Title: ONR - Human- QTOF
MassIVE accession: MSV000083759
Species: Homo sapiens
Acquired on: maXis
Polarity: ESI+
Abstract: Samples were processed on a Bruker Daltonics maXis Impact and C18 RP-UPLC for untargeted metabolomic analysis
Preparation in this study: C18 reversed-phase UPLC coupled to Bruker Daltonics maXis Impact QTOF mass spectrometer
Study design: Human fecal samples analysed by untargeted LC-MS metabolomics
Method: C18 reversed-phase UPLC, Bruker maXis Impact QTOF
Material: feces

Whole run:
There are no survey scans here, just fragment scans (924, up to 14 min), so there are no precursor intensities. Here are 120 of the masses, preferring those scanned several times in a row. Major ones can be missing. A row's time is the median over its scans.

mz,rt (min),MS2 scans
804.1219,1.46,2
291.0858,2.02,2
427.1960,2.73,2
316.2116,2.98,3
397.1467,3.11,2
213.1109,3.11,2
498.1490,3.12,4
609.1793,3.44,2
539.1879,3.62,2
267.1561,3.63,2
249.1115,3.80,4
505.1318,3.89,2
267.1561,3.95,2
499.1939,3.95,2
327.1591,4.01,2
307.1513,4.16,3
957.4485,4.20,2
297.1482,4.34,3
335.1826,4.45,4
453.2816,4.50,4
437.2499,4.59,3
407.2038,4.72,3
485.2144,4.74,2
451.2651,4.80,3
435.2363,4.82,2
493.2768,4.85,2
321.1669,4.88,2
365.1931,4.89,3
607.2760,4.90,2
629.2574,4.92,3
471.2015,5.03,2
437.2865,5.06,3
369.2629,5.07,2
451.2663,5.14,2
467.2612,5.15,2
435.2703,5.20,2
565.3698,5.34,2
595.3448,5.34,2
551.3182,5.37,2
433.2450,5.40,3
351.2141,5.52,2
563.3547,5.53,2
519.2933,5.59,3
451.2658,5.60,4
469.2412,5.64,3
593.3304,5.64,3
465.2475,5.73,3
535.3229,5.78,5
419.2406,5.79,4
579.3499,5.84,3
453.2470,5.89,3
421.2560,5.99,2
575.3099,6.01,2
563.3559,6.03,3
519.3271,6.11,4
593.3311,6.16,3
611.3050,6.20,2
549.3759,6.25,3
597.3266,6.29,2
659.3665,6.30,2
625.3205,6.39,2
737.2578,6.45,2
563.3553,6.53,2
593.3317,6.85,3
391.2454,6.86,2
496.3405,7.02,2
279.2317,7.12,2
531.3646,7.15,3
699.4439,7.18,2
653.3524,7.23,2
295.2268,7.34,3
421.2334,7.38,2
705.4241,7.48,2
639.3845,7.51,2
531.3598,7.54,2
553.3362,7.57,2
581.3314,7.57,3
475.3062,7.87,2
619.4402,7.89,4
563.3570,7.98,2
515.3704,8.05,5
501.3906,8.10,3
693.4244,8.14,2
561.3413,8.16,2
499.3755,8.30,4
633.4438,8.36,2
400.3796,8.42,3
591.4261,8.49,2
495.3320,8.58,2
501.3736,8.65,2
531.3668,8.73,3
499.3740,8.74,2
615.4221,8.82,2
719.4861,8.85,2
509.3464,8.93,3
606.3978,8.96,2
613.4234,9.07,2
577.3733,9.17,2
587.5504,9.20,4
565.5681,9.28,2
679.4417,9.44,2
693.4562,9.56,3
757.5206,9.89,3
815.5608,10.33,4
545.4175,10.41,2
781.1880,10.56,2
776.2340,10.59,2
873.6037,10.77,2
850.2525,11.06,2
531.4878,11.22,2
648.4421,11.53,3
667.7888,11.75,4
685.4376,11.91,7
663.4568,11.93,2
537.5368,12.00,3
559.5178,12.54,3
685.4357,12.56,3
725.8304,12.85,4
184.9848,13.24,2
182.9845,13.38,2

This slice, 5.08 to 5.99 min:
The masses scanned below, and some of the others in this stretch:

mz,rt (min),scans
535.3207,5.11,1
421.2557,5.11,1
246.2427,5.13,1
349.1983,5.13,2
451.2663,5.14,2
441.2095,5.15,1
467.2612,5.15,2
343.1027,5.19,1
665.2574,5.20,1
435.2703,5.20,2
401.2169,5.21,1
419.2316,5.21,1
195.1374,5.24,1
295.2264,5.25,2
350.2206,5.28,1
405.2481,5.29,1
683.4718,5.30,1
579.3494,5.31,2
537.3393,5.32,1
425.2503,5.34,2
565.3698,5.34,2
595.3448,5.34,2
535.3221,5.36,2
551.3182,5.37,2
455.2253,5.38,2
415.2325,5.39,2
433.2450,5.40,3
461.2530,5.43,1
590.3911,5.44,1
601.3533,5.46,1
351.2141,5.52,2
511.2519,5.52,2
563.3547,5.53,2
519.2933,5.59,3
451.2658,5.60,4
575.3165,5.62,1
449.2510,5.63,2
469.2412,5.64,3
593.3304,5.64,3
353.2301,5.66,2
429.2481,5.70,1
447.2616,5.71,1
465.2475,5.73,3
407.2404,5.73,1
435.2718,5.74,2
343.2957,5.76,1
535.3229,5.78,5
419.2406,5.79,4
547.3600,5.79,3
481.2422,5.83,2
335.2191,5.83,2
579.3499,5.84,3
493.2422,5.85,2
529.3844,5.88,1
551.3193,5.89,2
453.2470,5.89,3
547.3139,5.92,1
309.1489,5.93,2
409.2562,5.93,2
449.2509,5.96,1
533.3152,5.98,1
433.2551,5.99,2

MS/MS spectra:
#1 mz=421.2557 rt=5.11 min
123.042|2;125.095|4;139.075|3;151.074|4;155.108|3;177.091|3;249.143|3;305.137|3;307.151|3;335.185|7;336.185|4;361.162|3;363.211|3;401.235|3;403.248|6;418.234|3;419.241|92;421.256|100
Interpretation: Unknown.

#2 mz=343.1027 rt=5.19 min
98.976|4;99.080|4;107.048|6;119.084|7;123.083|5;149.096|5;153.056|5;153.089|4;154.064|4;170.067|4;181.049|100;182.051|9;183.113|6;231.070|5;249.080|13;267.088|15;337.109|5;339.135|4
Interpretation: Best ion formula, uncertain: C15H19O9+. Confidence 0.78.
Annotated peaks:
- 99.080: C6H11O+
- 149.096: C10H13O+ (loss of C5H6O8)
- 181.049: C9H9O4+ (loss of C6H10O5)
- 267.088: C13H15O6+ (loss of C2H4O3)

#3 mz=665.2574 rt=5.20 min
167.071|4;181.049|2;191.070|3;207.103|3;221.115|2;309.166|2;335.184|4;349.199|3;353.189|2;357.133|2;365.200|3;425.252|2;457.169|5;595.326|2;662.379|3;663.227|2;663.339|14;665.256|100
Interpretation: Best ion formula, uncertain: C34H42NaO12+. Confidence 0.57.
Annotated peaks:
- 167.071: C9H11O3+
- 181.049: C9H9O4+
- 191.070: C11H11O3+
- 207.103: C12H15O3+
- 221.115: C11H18NaO3+
- 665.256: C34H42NaO12+ (precursor)

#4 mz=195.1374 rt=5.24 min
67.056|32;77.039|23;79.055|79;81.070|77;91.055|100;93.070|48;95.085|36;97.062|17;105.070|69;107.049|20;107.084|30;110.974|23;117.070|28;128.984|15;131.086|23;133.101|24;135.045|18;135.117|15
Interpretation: Ion formula C12H19O2+; adduct and structure open. Confidence 1.00.
Annotated peaks:
- 77.039: C6H5+ (loss of C6H14O2)
- 79.055: C6H7+ (loss of C6H12O2)
- 81.070: C6H9+ (loss of C6H10O2)
- 91.055: C7H7+ (loss of C5H12O2)
- 93.070: C7H9+ (loss of C5H10O2)
- 95.085: C7H11+ (loss of C5H8O2)
- 105.070: C8H9+ (loss of C4H10O2)
- 107.049: C7H7O+ (loss of C5H12O)
- 107.084: C8H11+ (loss of C4H8O2)
- 117.070: C9H9+
- 131.086: C10H11+
- 133.101: C10H13+ (loss of C2H6O2)
- 135.117: C10H15+ (loss of C2H4O2)

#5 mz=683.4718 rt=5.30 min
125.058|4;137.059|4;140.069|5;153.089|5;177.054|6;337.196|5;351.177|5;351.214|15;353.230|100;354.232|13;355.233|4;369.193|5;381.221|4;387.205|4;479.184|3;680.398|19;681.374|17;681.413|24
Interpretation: Best ion formula, uncertain: C36H68NaO10+. Another ion of the same compound would help confirm this. Confidence 0.55.
Annotated peaks:
- 153.089: C7H14NaO2+
- 177.054: C10H9O3+
- 369.193: C19H29O7+

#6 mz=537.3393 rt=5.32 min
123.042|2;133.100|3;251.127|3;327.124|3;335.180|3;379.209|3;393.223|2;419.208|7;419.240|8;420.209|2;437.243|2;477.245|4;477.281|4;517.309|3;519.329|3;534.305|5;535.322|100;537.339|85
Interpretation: Unassigned.

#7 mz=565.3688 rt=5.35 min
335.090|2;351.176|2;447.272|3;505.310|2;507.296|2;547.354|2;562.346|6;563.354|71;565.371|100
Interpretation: Candidate ion formulas, none certain: C27H53N2O10+, score 0.24.

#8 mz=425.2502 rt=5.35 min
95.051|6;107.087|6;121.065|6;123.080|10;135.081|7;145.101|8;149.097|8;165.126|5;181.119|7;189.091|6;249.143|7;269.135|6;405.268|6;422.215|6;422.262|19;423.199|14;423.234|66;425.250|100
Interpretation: By mass alone: 145.101 C11H13+, 135.081 C9H11O+.

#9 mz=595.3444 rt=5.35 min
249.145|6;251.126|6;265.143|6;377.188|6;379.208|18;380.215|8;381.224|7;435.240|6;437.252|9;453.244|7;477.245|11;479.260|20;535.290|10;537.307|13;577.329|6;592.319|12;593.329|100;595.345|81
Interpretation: Best ion formula, uncertain: C30H52NaO10+.

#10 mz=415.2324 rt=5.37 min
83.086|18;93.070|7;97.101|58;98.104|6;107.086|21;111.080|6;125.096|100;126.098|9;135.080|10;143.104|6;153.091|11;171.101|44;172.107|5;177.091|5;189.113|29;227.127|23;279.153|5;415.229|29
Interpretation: Ion formula C21H35O8+; adduct and structure open. Confidence 0.96.
Annotated peaks:
- 83.086: C6H11+
- 93.070: C7H9+
- 97.101: C7H13+
- 107.086: C8H11+
- 111.080: C7H11O+
- 125.096: C8H13O+
- 135.080: C9H11O+
- 153.091: C9H13O2+
- 171.101: C9H15O3+
- 177.091: C11H13O2+
- 189.113: C9H17O4+
- 227.127: C12H19O4+ (loss of C9H16O4)
- 415.229: C21H35O8+ (precursor)

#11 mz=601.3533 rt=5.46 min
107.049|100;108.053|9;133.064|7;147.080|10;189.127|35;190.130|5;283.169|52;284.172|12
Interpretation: Best ion formula, uncertain: C38H49O6+. Confidence 0.80.
Annotated peaks:
- 107.049: C7H7O+
- 133.064: C9H9O+
- 147.080: C10H11O+
- 189.127: C13H17O+
- 283.169: C19H23O2+

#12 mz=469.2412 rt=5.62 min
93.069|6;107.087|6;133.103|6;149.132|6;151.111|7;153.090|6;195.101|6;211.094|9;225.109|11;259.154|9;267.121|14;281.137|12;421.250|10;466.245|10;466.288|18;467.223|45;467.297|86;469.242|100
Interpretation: Ion formula C22H38NaO9+; adduct and structure open.

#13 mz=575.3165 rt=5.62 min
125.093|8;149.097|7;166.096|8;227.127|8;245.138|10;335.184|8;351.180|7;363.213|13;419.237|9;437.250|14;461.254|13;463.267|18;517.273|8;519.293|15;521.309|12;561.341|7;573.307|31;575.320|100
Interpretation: Best ion formula, uncertain: C30H48NaO9+. Confidence 0.51.
Annotated peaks:
- 125.093: C6H14NaO+
- 149.097: C10H13O+
- 363.213: C19H32NaO5+
- 575.320: C30H48NaO9+ (precursor)

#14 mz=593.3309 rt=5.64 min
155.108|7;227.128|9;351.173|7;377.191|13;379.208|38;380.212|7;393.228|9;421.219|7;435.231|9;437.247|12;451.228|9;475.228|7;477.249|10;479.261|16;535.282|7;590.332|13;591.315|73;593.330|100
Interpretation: Best ion formula, uncertain: C30H50NaO10+. A better scan would help confirm this. Confidence 0.72.
Annotated peaks:
- 155.108: C9H15O2+
- 227.128: C12H19O4+
- 377.191: C19H30NaO6+
- 379.208: C19H32NaO6+
- 421.219: C21H34NaO7+ (loss of C9H16O3)
- 451.228: C22H36NaO8+ (loss of C8H14O2)
- 475.228: C24H36NaO8+ (loss of C6H14O2)
- 477.249: C24H38NaO8+ (loss of C6H12O2)
- 593.330: C30H50NaO10+ (precursor)

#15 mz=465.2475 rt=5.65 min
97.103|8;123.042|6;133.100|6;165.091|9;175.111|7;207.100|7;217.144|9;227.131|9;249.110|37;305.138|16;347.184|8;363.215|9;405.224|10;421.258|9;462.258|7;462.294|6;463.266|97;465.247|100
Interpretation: Not annotated.

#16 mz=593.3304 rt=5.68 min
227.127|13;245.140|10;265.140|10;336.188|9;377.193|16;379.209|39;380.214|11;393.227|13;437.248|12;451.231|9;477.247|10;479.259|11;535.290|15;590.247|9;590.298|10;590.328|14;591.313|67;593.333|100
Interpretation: Likely formula C30H50O10 ([M+Na]+, ion C30H50NaO10+). Confidence 0.71.
Annotated peaks:
- 227.127: C12H19O4+
- 245.140: C12H21O5+
- 265.140: C13H22NaO4+
- 437.248: C22H38NaO7+ (loss of C8H12O3)
- 477.247: C24H38NaO8+ (loss of C6H12O2)
- 479.259: C24H40NaO8+ (loss of C6H10O2)
- 593.333: C30H50NaO10+ (precursor)

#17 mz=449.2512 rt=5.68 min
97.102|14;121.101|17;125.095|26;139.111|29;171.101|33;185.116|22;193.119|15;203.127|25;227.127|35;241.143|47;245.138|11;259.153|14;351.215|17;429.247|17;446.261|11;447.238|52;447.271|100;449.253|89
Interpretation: Neutral losses: HF to 429.247. By mass alone: 121.101 C9H13+, 97.102 C7H13+.

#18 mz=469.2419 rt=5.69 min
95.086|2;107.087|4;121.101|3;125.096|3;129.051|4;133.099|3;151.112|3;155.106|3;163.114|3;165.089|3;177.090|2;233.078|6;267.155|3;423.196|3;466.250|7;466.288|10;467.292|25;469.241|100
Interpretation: Ion formula C22H38NaO9+; adduct and structure open. A better scan would help confirm this.

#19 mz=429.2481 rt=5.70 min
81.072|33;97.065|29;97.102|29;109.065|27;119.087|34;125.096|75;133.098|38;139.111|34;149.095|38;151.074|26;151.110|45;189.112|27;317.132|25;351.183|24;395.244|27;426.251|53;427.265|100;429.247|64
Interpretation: Ion formula C22H37O8+; adduct and structure open. A better scan would help confirm this.

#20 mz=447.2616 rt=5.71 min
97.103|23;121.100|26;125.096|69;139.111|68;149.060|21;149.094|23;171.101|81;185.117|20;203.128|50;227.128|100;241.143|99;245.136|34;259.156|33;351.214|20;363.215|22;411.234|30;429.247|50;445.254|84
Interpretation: Not annotated.

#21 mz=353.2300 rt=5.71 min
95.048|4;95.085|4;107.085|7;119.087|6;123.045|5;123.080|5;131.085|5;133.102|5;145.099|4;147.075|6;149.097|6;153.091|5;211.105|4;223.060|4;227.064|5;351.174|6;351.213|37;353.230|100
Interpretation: By mass alone: 149.097 C10H13O+, 133.102 C10H13+, 107.085 C8H11+, 95.085 C7H11+.

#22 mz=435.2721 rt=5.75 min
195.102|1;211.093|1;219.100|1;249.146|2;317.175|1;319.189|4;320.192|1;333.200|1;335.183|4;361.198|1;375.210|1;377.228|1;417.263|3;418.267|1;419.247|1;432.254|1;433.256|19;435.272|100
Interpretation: Best ion formula, uncertain: C23H40NaO6+.

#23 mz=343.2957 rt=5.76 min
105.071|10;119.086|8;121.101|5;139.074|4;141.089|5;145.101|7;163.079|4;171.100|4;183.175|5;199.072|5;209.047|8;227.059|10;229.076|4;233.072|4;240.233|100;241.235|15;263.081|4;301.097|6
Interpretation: Ion formula C19H39N2O3+; adduct and structure open. Confidence 0.99. Likely class: Carboxylic acids and derivatives.
Annotated peaks:
- 105.071: C8H9+
- 119.086: C9H11+
- 121.101: C9H13+
- 139.074: C8H11O2+
- 145.101: C11H13+
- 183.175: C12H23O+ (loss of C7H16N2O2)
- 240.233: C15H30NO+ (loss of C4H9NO2)

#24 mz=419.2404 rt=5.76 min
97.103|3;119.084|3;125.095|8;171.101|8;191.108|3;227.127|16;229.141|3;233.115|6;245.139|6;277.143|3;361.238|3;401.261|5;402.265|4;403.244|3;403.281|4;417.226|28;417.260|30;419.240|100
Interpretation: Best ion formula, uncertain: C24H35O6+. A better scan would help confirm this.

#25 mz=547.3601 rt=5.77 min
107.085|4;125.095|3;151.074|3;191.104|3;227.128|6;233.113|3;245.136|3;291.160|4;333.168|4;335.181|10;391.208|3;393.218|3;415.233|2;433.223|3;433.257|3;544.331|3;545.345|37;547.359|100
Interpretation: By mass alone: 107.085 C8H11+.

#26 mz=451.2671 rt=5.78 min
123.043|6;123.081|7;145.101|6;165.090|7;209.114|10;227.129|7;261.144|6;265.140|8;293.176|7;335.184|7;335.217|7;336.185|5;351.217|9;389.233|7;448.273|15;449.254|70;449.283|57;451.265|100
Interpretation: By mass alone: 145.101 C11H13+.

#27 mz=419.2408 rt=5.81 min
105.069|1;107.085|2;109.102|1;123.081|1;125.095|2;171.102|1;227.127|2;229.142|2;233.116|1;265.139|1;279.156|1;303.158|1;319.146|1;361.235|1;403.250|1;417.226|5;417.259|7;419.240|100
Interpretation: Best ion formula, uncertain: C24H35O6+. A better scan would help confirm this.

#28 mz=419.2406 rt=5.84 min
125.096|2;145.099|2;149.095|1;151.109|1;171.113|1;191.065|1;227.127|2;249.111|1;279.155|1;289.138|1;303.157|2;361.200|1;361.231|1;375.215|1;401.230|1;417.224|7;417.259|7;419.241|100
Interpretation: Best ion formula, uncertain: C24H35O6+. A better scan would help confirm this.

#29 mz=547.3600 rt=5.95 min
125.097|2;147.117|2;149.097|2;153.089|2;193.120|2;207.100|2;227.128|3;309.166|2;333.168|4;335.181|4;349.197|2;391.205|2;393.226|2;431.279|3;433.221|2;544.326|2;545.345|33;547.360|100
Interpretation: Best ion formula, uncertain: C30H52NaO7+.

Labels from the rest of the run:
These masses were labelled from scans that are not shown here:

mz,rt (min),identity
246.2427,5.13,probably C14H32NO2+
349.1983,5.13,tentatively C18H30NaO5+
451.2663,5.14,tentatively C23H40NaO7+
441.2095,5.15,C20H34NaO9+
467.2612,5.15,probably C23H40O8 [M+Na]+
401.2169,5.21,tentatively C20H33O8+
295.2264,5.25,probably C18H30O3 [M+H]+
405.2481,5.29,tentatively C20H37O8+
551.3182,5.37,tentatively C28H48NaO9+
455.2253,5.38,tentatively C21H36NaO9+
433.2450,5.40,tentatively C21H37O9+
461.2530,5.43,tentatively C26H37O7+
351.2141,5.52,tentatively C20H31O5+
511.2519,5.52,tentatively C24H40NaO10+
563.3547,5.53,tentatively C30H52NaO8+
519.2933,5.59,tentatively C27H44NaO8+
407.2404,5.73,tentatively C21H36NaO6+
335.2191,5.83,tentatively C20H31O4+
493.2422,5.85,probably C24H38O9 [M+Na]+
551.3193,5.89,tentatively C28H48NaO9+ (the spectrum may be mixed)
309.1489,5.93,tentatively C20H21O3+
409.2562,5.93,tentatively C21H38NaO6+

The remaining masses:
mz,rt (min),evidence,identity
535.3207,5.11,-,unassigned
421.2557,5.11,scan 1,unassigned
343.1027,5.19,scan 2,tentatively C15H19O9+
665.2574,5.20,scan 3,tentatively C34H42NaO12+
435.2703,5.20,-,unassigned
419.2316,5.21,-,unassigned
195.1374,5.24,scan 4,C12H19O2+
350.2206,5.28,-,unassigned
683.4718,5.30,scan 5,tentatively C36H68NaO10+
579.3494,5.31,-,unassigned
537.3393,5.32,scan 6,unassigned
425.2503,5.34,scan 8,unassigned
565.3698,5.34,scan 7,unassigned
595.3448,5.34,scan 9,tentatively C30H52NaO10+
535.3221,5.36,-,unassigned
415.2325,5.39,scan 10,C21H35O8+
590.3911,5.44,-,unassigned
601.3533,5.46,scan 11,tentatively C38H49O6+
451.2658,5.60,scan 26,unassigned
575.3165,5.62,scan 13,tentatively C30H48NaO9+
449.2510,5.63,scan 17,unassigned
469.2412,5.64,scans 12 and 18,probably C22H38NaO9+
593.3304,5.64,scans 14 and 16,probably C30H50O10 [M+Na]+
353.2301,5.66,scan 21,unassigned
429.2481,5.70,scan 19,probably C22H37O8+
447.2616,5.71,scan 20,unassigned
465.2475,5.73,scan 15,unassigned
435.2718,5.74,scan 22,tentatively C23H40NaO6+
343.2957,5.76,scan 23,C19H39N2O3+
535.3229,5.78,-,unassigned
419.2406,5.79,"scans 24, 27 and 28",tentatively C24H35O6+
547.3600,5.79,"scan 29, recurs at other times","tentatively C30H52NaO7+ (perhaps background, or a peak's tail)"
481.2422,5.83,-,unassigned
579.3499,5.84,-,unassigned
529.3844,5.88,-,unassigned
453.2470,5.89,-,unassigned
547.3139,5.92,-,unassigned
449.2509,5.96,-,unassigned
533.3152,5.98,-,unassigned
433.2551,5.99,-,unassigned